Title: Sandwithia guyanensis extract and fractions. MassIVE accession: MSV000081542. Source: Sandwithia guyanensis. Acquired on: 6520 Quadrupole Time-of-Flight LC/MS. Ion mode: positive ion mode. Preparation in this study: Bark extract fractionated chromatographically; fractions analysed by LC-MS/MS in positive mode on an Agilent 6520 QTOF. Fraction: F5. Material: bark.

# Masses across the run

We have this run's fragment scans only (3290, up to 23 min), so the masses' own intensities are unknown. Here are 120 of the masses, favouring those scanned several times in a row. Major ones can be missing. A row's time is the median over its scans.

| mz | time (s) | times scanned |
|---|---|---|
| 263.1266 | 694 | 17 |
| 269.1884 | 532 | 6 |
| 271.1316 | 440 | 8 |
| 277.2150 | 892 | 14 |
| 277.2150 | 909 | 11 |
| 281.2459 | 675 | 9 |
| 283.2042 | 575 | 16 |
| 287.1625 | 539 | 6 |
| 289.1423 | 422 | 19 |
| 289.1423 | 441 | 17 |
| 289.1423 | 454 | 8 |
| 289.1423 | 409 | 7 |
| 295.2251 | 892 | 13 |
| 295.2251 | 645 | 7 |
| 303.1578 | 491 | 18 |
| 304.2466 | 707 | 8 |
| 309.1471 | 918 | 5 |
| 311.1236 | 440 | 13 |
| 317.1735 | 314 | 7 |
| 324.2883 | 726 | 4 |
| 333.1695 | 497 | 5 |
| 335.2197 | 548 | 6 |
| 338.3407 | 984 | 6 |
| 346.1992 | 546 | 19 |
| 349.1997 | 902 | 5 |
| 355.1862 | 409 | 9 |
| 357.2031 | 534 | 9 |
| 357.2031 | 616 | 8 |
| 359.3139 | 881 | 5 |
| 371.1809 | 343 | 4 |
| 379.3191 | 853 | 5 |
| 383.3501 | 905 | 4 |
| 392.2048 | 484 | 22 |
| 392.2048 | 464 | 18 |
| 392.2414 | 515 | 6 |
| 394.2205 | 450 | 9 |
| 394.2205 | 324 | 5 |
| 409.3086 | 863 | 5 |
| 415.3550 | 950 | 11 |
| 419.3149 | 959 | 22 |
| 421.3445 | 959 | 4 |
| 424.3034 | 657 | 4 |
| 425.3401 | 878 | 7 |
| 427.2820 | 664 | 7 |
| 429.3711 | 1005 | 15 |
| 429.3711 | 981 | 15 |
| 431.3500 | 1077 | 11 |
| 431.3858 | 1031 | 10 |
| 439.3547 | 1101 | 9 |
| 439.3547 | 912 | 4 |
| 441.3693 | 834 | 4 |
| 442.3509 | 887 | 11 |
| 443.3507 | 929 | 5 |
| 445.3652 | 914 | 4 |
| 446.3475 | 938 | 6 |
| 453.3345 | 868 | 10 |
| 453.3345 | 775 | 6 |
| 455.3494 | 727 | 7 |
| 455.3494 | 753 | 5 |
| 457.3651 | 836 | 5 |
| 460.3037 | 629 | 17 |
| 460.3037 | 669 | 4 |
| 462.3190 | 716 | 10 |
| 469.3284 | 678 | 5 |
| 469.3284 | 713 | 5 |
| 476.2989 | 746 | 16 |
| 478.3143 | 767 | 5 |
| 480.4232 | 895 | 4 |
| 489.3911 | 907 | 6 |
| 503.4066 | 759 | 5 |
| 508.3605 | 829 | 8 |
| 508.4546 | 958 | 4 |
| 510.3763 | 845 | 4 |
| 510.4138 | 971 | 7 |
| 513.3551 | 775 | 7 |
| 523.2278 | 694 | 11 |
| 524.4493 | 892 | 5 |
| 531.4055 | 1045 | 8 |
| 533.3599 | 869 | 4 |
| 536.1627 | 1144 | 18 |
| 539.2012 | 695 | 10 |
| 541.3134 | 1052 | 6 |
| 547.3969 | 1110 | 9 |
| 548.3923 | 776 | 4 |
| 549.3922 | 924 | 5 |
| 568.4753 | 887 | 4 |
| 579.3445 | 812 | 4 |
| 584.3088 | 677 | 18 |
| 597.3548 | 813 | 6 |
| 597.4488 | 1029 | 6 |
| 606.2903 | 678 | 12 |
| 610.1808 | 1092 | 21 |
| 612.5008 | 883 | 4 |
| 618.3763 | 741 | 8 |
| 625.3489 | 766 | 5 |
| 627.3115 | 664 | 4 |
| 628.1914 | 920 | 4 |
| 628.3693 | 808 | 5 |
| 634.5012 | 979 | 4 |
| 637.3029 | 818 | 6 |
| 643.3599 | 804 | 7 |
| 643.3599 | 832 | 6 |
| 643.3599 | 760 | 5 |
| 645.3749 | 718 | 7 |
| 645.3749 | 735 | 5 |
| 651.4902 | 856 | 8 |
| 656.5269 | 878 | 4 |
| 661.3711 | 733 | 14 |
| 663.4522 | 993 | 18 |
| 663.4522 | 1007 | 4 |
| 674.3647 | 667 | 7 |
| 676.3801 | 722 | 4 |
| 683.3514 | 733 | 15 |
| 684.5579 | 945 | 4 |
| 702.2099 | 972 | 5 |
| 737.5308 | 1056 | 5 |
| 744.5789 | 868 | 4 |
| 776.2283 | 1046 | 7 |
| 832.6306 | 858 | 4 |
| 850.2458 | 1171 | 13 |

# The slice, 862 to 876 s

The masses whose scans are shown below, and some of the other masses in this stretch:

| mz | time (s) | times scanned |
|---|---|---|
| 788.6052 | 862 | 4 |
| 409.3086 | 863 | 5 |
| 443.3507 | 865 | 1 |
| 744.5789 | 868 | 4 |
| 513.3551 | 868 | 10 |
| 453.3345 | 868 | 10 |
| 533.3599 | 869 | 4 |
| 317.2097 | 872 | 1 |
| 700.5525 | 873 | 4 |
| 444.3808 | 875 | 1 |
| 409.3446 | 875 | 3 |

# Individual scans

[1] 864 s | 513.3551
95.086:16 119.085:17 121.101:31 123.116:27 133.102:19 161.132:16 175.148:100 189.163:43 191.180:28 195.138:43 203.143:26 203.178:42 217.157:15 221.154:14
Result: C32H49O5+; most likely C32H48O5 as [M+H]+. No structure assigned.
Chance of each structure for C32H48O5 [M+H]+:
  CC(=O)OC1CCC2(C)C(CCC3(C)C2CCC2C4=C(C(C)C)C(=O)CC4(C(=O)O)CCC23C)C1(C)C (9%)
  CC(=O)OC1CCC2(C)C(CCC3(C)C2CCC2C4C(C)C5(C)OC(=O)C4(CCC23C)CC5=O)C1(C)C (5%)
  not listed (86%)
Annotated peaks:
  m/z 95.086 C7H11+
  m/z 119.085 C9H11+
  m/z 123.116 C9H15+
  m/z 133.102 C10H13+
  m/z 161.132 C12H17+
  m/z 175.148 C13H19+
  m/z 191.180 C14H23+
  m/z 195.138 C12H19O2+
  m/z 203.143 C14H19O+
  m/z 221.154 C14H21O2+

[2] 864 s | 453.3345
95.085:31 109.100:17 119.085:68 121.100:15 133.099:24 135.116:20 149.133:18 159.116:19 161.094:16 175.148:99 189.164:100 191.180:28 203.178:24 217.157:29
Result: The ion is C30H45O3+.
Annotated peaks:
  m/z 95.085 C7H11+
  m/z 109.100 C8H13+
  m/z 119.085 C9H11+
  m/z 135.116 C10H15+
  m/z 149.133 C11H17+
  m/z 159.116 C12H15+
  m/z 175.148 C13H19+
  m/z 189.164 C14H21+
  m/z 191.180 C14H23+

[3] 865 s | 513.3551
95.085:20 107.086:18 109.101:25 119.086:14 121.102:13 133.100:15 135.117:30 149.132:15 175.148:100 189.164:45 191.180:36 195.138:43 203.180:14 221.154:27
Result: C32H49O5+; most likely C32H48O5 as [M+H]+. No structure assigned.
Chance of each structure for C32H48O5 [M+H]+:
  CC(=O)OC1CCC2(C)C(CCC3(C)C2CCC2C4=C(C(C)C)C(=O)CC4(C(=O)O)CCC23C)C1(C)C (9%)
  CC(=O)OC1CCC2(C)C(CCC3(C)C2CCC2C4C(C)C5(C)OC(=O)C4(CCC23C)CC5=O)C1(C)C (5%)
  not listed (86%)
Annotated peaks:
  m/z 95.085 C7H11+
  m/z 107.086 C8H11+
  m/z 109.101 C8H13+
  m/z 119.086 C9H11+
  m/z 133.100 C10H13+
  m/z 135.117 C10H15+
  m/z 149.132 C11H17+
  m/z 175.148 C13H19+
  m/z 189.164 C14H21+
  m/z 191.180 C14H23+
  m/z 195.138 C12H19O2+
  m/z 203.180 C15H23+
  m/z 221.154 C14H21O2+

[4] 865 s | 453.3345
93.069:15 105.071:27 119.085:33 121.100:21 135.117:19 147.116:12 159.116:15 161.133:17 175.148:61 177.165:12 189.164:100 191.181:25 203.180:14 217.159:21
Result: The ion is C30H45O3+. Class: Prenol lipids.
Annotated peaks:
  m/z 93.069 C7H9+
  m/z 105.071 C8H9+
  m/z 119.085 C9H11+
  m/z 135.117 C10H15+
  m/z 147.116 C11H15+
  m/z 159.116 C12H15+
  m/z 161.133 C12H17+
  m/z 175.148 C13H19+
  m/z 177.165 C13H21+
  m/z 189.164 C14H21+
  m/z 203.180 C15H23+
  m/z 217.159 C15H21O+

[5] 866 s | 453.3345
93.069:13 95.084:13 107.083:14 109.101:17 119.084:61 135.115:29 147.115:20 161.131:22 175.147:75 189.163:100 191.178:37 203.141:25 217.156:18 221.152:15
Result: The ion is C30H45O3+. A better scan would help confirm this.

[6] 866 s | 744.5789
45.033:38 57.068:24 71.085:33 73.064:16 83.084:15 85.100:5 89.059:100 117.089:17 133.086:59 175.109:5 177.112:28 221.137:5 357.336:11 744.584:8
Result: C38H82NO12+; most likely C38H78O12 as [M+NH4]+. No structure assigned.
Chance of each structure for C38H78O12 [M+NH4]+:
  CCCCCCCCCCCCCCCCOCCOCCOCCOCCOCCOCCOCCOCCOCCOCCOCCO (44%)
  not listed (56%)
Annotated peaks:
  m/z 45.033 C2H5O+
  m/z 71.085 C5H11+
  m/z 89.059 C4H9O2+
  m/z 133.086 C6H13O3+
  m/z 177.112 C8H17O4+
  m/z 357.336 C22H45O3+
  m/z 744.584 precursor

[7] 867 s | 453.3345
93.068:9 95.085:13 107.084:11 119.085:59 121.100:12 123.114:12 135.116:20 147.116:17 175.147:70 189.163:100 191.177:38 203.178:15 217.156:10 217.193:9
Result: The ion is C30H45O3+. A better scan would help confirm this.

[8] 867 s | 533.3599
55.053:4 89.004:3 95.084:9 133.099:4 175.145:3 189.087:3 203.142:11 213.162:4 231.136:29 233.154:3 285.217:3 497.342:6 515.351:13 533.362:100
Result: Tentative composition C35H49O4+. A better scan would help confirm this.

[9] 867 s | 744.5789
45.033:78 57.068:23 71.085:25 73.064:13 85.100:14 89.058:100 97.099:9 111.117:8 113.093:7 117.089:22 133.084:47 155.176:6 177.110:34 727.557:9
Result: Tentative composition C38H82NO12+. A better scan would help confirm this. Much of the strong signal is not assigned to this ion.

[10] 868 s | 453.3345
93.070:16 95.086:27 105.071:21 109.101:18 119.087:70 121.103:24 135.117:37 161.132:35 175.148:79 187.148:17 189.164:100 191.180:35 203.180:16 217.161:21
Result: The ion is C30H45O3+. Class: Prenol lipids.
Annotated peaks:
  m/z 93.070 C7H9+
  m/z 95.086 C7H11+
  m/z 105.071 C8H9+
  m/z 109.101 C8H13+
  m/z 135.117 C10H15+
  m/z 161.132 C12H17+
  m/z 175.148 C13H19+
  m/z 187.148 C14H19+
  m/z 189.164 C14H21+
  m/z 191.180 C14H23+
  m/z 203.180 C15H23+

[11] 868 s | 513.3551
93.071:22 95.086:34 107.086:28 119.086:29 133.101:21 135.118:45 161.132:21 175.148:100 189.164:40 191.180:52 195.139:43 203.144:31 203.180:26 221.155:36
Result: C32H49O5+; most likely C32H48O5 as [M+H]+. No structure assigned. Class: Prenol lipids.
Chance of each structure for C32H48O5 [M+H]+:
  CC(=O)OC1CCC2(C)C(CCC3(C)C2CCC2C4=C(C(C)C)C(=O)CC4(C(=O)O)CCC23C)C1(C)C (9%)
  CC(=O)OC1CCC2(C)C(CCC3(C)C2CCC2C4C(C)C5(C)OC(=O)C4(CCC23C)CC5=O)C1(C)C (5%)
  not listed (86%)
Annotated peaks:
  m/z 93.071 C7H9+
  m/z 95.086 C7H11+
  m/z 107.086 C8H11+
  m/z 119.086 C9H11+
  m/z 133.101 C10H13+
  m/z 161.132 C12H17+
  m/z 175.148 C13H19+
  m/z 189.164 C14H21+
  m/z 191.180 C14H23+
  m/z 203.144 C14H19O+
  m/z 203.180 C15H23+

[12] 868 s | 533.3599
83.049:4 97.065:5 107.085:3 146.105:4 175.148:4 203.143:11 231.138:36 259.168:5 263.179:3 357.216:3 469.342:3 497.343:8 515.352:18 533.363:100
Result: Tentative composition C35H49O4+.
Annotated peaks:
  m/z 83.049 C5H7O+
  m/z 97.065 C6H9O+
  m/z 107.085 C8H11+
  m/z 175.148 C13H19+
  m/z 203.143 C14H19O+
  m/z 231.138 C15H19O2+
  m/z 263.179 C20H23+
  m/z 497.343 C35H45O2+
  m/z 515.352 C35H47O3+
  m/z 533.363 precursor

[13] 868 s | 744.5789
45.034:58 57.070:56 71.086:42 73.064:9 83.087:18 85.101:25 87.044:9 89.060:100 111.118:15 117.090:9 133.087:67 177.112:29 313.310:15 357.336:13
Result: C38H82NO12+; most likely C38H78O12 as [M+NH4]+. No structure assigned. Class: Organooxygen compounds.
Chance of each structure for C38H78O12 [M+NH4]+:
  CCCCCCCCCCCCCCCCOCCOCCOCCOCCOCCOCCOCCOCCOCCOCCOCCO (44%)
  not listed (56%)
Annotated peaks:
  m/z 45.034 C2H5O+
  m/z 57.070 C4H9+
  m/z 71.086 C5H11+
  m/z 85.101 C6H13+
  m/z 87.044 C4H7O2+
  m/z 89.060 C4H9O2+
  m/z 117.090 C6H13O2+
  m/z 133.087 C6H13O3+
  m/z 177.112 C8H17O4+
  m/z 313.310 C20H41O2+
  m/z 357.336 C22H45O3+

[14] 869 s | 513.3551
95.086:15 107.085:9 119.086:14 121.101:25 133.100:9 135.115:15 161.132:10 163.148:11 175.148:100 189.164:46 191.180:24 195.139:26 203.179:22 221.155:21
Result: C32H49O5+; most likely C32H48O5 as [M+H]+. No structure assigned.
Chance of each structure for C32H48O5 [M+H]+:
  CC(=O)OC1CCC2(C)C(CCC3(C)C2CCC2C4=C(C(C)C)C(=O)CC4(C(=O)O)CCC23C)C1(C)C (9%)
  CC(=O)OC1CCC2(C)C(CCC3(C)C2CCC2C4C(C)C5(C)OC(=O)C4(CCC23C)CC5=O)C1(C)C (5%)
  not listed (86%)
Annotated peaks:
  m/z 95.086 C7H11+
  m/z 107.085 C8H11+
  m/z 119.086 C9H11+
  m/z 133.100 C10H13+
  m/z 161.132 C12H17+
  m/z 163.148 C12H19+
  m/z 175.148 C13H19+
  m/z 189.164 C14H21+
  m/z 191.180 C14H23+
  m/z 195.139 C12H19O2+
  m/z 203.179 C15H23+

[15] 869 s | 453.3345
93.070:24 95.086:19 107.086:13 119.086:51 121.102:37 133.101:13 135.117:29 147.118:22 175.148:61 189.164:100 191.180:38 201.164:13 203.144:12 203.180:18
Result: The ion is C30H45O3+.
Annotated peaks:
  m/z 93.070 C7H9+
  m/z 95.086 C7H11+
  m/z 107.086 C8H11+
  m/z 119.086 C9H11+
  m/z 133.101 C10H13+
  m/z 135.117 C10H15+
  m/z 147.118 C11H15+
  m/z 175.148 C13H19+
  m/z 189.164 C14H21+
  m/z 191.180 C14H23+
  m/z 201.164 C15H21+
  m/z 203.144 C14H19O+
  m/z 203.180 C15H23+

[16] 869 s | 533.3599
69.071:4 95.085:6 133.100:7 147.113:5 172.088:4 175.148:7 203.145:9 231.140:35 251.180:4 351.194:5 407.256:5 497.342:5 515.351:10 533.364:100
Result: Tentative composition C35H49O4+. A better scan would help confirm this.

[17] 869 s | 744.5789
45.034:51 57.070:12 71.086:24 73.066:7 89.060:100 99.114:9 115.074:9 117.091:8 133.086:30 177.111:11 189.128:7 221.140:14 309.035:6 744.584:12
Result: C38H82NO12+; most likely C38H78O12 as [M+NH4]+. No structure assigned.
Chance of each structure for C38H78O12 [M+NH4]+:
  CCCCCCCCCCCCCCCCOCCOCCOCCOCCOCCOCCOCCOCCOCCOCCOCCO (45%)
  CCCCCCCCOCCOCCOCCOCCOCCOCCOCCOCCOCCOCCOCCOCCCCCCCC (11%)
  CCCCCCCCCCOCCOCCOCCOCCOCCOCCOCCOCCOCCOCCOCCOCCCCCC (4%)
  not listed (40%)
Annotated peaks:
  m/z 45.034 C2H5O+
  m/z 57.070 C4H9+
  m/z 71.086 C5H11+
  m/z 73.066 C4H9O+
  m/z 89.060 C4H9O2+
  m/z 117.091 C6H13O2+
  m/z 133.086 C6H13O3+
  m/z 189.128 C13H17O+
  m/z 744.584 precursor

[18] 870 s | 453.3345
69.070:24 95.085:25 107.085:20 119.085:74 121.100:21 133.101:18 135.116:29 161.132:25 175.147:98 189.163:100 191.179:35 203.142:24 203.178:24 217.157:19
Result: The ion is C30H45O3+.
Annotated peaks:
  m/z 69.070 C5H9+
  m/z 95.085 C7H11+
  m/z 107.085 C8H11+
  m/z 119.085 C9H11+
  m/z 133.101 C10H13+
  m/z 135.116 C10H15+
  m/z 161.132 C12H17+
  m/z 175.147 C13H19+
  m/z 189.163 C14H21+
  m/z 191.179 C14H23+

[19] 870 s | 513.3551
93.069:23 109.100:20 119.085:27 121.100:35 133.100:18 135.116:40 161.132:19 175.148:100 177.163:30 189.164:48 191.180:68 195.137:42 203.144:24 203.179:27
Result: C32H49O5+; most likely C32H48O5 as [M+H]+. No structure assigned. Class: Prenol lipids.
Chance of each structure for C32H48O5 [M+H]+:
  CC(=O)OC1CCC2(C)C(CCC3(C)C2CCC2C4=C(C(C)C)C(=O)CC4(C(=O)O)CCC23C)C1(C)C (9%)
  CC(=O)OC1CCC2(C)C(CCC3(C)C2CCC2C4C(C)C5(C)OC(=O)C4(CCC23C)CC5=O)C1(C)C (5%)
  not listed (86%)
Annotated peaks:
  m/z 93.069 C7H9+
  m/z 119.085 C9H11+
  m/z 133.100 C10H13+
  m/z 135.116 C10H15+
  m/z 175.148 C13H19+
  m/z 189.164 C14H21+
  m/z 191.180 C14H23+
  m/z 195.137 C12H19O2+
  m/z 203.144 C14H19O+
  m/z 203.179 C15H23+

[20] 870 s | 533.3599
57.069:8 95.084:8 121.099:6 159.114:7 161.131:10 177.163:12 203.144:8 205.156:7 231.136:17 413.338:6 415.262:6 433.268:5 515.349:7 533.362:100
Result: Tentative composition C35H49O4+. A better scan would help confirm this.

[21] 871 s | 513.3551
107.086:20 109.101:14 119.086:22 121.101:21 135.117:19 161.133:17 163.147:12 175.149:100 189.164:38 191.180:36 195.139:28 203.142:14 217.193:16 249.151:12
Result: C32H49O5+; most likely C32H48O5 as [M+H]+. No structure assigned.
Chance of each structure for C32H48O5 [M+H]+:
  CC(=O)OC1CCC2(C)C(CCC3(C)C2CCC2C4=C(C(C)C)C(=O)CC4(C(=O)O)CCC23C)C1(C)C (9%)
  CC(=O)OC1CCC2(C)C(CCC3(C)C2CCC2C4C(C)C5(C)OC(=O)C4(CCC23C)CC5=O)C1(C)C (5%)
  not listed (86%)
Annotated peaks:
  m/z 107.086 C8H11+
  m/z 109.101 C8H13+
  m/z 119.086 C9H11+
  m/z 135.117 C10H15+
  m/z 161.133 C12H17+
  m/z 175.149 C13H19+
  m/z 189.164 C14H21+
  m/z 191.180 C14H23+
  m/z 203.142 C14H19O+

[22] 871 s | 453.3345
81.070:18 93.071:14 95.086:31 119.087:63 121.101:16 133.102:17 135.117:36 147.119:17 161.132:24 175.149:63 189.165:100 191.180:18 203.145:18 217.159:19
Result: The ion is C30H45O3+.

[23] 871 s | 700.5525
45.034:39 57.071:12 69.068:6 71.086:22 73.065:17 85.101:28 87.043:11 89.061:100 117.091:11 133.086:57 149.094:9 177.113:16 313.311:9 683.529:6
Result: Tentatively CCCCCCCCCCCCCCCCOCCOCCOCCOCCOCCOCCOCCOCCOCCOCCO or a related isomer (C36H74O11, [M+NH4]+).
Chance of each structure for C36H74O11 [M+NH4]+:
  CCCCCCCCCCCCCCCCOCCOCCOCCOCCOCCOCCOCCOCCOCCOCCO (40%)
  not listed (60%)
Annotated peaks:
  m/z 45.034 C2H5O+
  m/z 57.071 C4H9+
  m/z 71.086 C5H11+
  m/z 73.065 C4H9O+
  m/z 85.101 C6H13+
  m/z 87.043 C4H7O2+
  m/z 89.061 C4H9O2+
  m/z 117.091 C6H13O2+
  m/z 133.086 C6H13O3+
  m/z 313.311 C20H41O2+
  m/z 683.529 C36H75O11+

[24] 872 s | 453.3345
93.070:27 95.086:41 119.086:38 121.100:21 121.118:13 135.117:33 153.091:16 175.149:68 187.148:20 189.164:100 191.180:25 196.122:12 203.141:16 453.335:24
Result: The ion is C30H45O3+.
Annotated peaks:
  m/z 93.070 C7H9+
  m/z 95.086 C7H11+
  m/z 119.086 C9H11+
  m/z 135.117 C10H15+
  m/z 153.091 C9H13O2+
  m/z 175.149 C13H19+
  m/z 187.148 C14H19+
  m/z 189.164 C14H21+
  m/z 191.180 C14H23+
  m/z 453.335 precursor

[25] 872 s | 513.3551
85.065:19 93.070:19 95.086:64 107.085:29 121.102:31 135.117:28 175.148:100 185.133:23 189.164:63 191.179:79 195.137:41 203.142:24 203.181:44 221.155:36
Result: The ion is C32H49O5+.
Chance of each structure for C32H48O5 [M+H]+:
  CC(=O)OC1CCC2(C)C(CCC3(C)C2CCC2C4=C(C(C)C)C(=O)CC4(C(=O)O)CCC23C)C1(C)C (9%)
  CC(=O)OC1CCC2(C)C(CCC3(C)C2CCC2C4C(C)C5(C)OC(=O)C4(CCC23C)CC5=O)C1(C)C (5%)
  not listed (86%)
Annotated peaks:
  m/z 85.065 C5H9O+
  m/z 93.070 C7H9+
  m/z 95.086 C7H11+
  m/z 107.085 C8H11+
  m/z 135.117 C10H15+
  m/z 175.148 C13H19+
  m/z 185.133 C14H17+
  m/z 189.164 C14H21+
  m/z 191.179 C14H23+
  m/z 195.137 C12H19O2+
  m/z 221.155 C14H21O2+

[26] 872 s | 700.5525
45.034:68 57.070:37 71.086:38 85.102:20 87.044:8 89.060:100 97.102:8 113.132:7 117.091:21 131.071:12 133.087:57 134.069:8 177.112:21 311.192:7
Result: Tentatively CCCCCCCCCCCCCCCCOCCOCCOCCOCCOCCOCCOCCOCCOCCOCCO or a related isomer (C36H74O11, [M+NH4]+).
Chance of each structure for C36H74O11 [M+NH4]+:
  CCCCCCCCCCCCCCCCOCCOCCOCCOCCOCCOCCOCCOCCOCCOCCO (40%)
  not listed (60%)
Annotated peaks:
  m/z 45.034 C2H5O+
  m/z 57.070 C4H9+
  m/z 71.086 C5H11+
  m/z 85.102 C6H13+
  m/z 87.044 C4H7O2+
  m/z 89.060 C4H9O2+
  m/z 97.102 C7H13+
  m/z 113.132 C8H17+
  m/z 117.091 C6H13O2+
  m/z 131.071 C6H11O3+
  m/z 177.112 C8H17O4+

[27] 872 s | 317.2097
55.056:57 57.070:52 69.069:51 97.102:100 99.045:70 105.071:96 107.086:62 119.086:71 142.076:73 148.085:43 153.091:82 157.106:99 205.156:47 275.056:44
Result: The ion is C20H29O3+.

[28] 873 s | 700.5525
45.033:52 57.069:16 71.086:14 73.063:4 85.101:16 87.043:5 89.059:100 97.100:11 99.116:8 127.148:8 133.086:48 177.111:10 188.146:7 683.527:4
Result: Tentatively CCCCCCCCCCCCCCCCOCCOCCOCCOCCOCCOCCOCCOCCOCCOCCO or a related isomer (C36H74O11, [M+NH4]+).
Chance of each structure for C36H74O11 [M+NH4]+:
  CCCCCCCCCCCCCCCCOCCOCCOCCOCCOCCOCCOCCOCCOCCOCCO (40%)
  not listed (60%)
Annotated peaks:
  m/z 45.033 C2H5O+
  m/z 57.069 C4H9+
  m/z 71.086 C5H11+
  m/z 85.101 C6H13+
  m/z 87.043 C4H7O2+
  m/z 89.059 C4H9O2+
  m/z 127.148 C9H19+
  m/z 133.086 C6H13O3+
  m/z 177.111 C8H17O4+

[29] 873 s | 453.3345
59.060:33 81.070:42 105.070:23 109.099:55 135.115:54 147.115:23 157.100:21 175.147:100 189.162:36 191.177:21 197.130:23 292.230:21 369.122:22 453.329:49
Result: The ion is C30H45O3+. Much of the strong signal is not assigned to this ion.

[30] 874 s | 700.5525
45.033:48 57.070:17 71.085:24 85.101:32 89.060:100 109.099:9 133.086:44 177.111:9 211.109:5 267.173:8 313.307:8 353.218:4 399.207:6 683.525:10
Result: Tentatively CCCCCCCCCCCCCCCCOCCOCCOCCOCCOCCOCCOCCOCCOCCOCCO or a related isomer (C36H74O11, [M+NH4]+).
Annotated peaks:
  m/z 45.033 C2H5O+
  m/z 57.070 C4H9+
  m/z 71.085 C5H11+
  m/z 85.101 C6H13+
  m/z 89.060 C4H9O2+
  m/z 133.086 C6H13O3+
  m/z 177.111 C8H17O4+
  m/z 353.218 C16H33O8+

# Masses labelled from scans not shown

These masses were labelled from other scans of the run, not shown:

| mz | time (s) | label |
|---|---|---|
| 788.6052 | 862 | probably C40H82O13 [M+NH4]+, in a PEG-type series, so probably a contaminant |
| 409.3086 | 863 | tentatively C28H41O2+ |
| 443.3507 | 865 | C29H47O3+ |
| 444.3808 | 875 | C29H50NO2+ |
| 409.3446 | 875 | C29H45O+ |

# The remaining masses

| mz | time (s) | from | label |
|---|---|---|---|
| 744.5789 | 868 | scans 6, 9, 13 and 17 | probably C38H78O12 [M+NH4]+, in a PEG-type series, so probably a contaminant |
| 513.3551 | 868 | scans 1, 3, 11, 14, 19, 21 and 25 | probably C32H48O5 [M+H]+ |
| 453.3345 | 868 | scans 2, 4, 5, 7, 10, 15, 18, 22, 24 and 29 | C30H45O3+ |
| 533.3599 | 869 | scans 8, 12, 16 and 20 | tentatively C35H49O4+ |
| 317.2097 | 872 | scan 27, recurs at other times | probably C20H29O3+ (perhaps background, or a peak's tail) |
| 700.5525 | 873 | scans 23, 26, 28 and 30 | tentatively CCCCCCCCCCCCCCCCOCCOCCOCCOCCOCCOCCOCCOCCOCCOCCO or an isomer, C36H74O11 [M+NH4]+, usually a lab contaminant |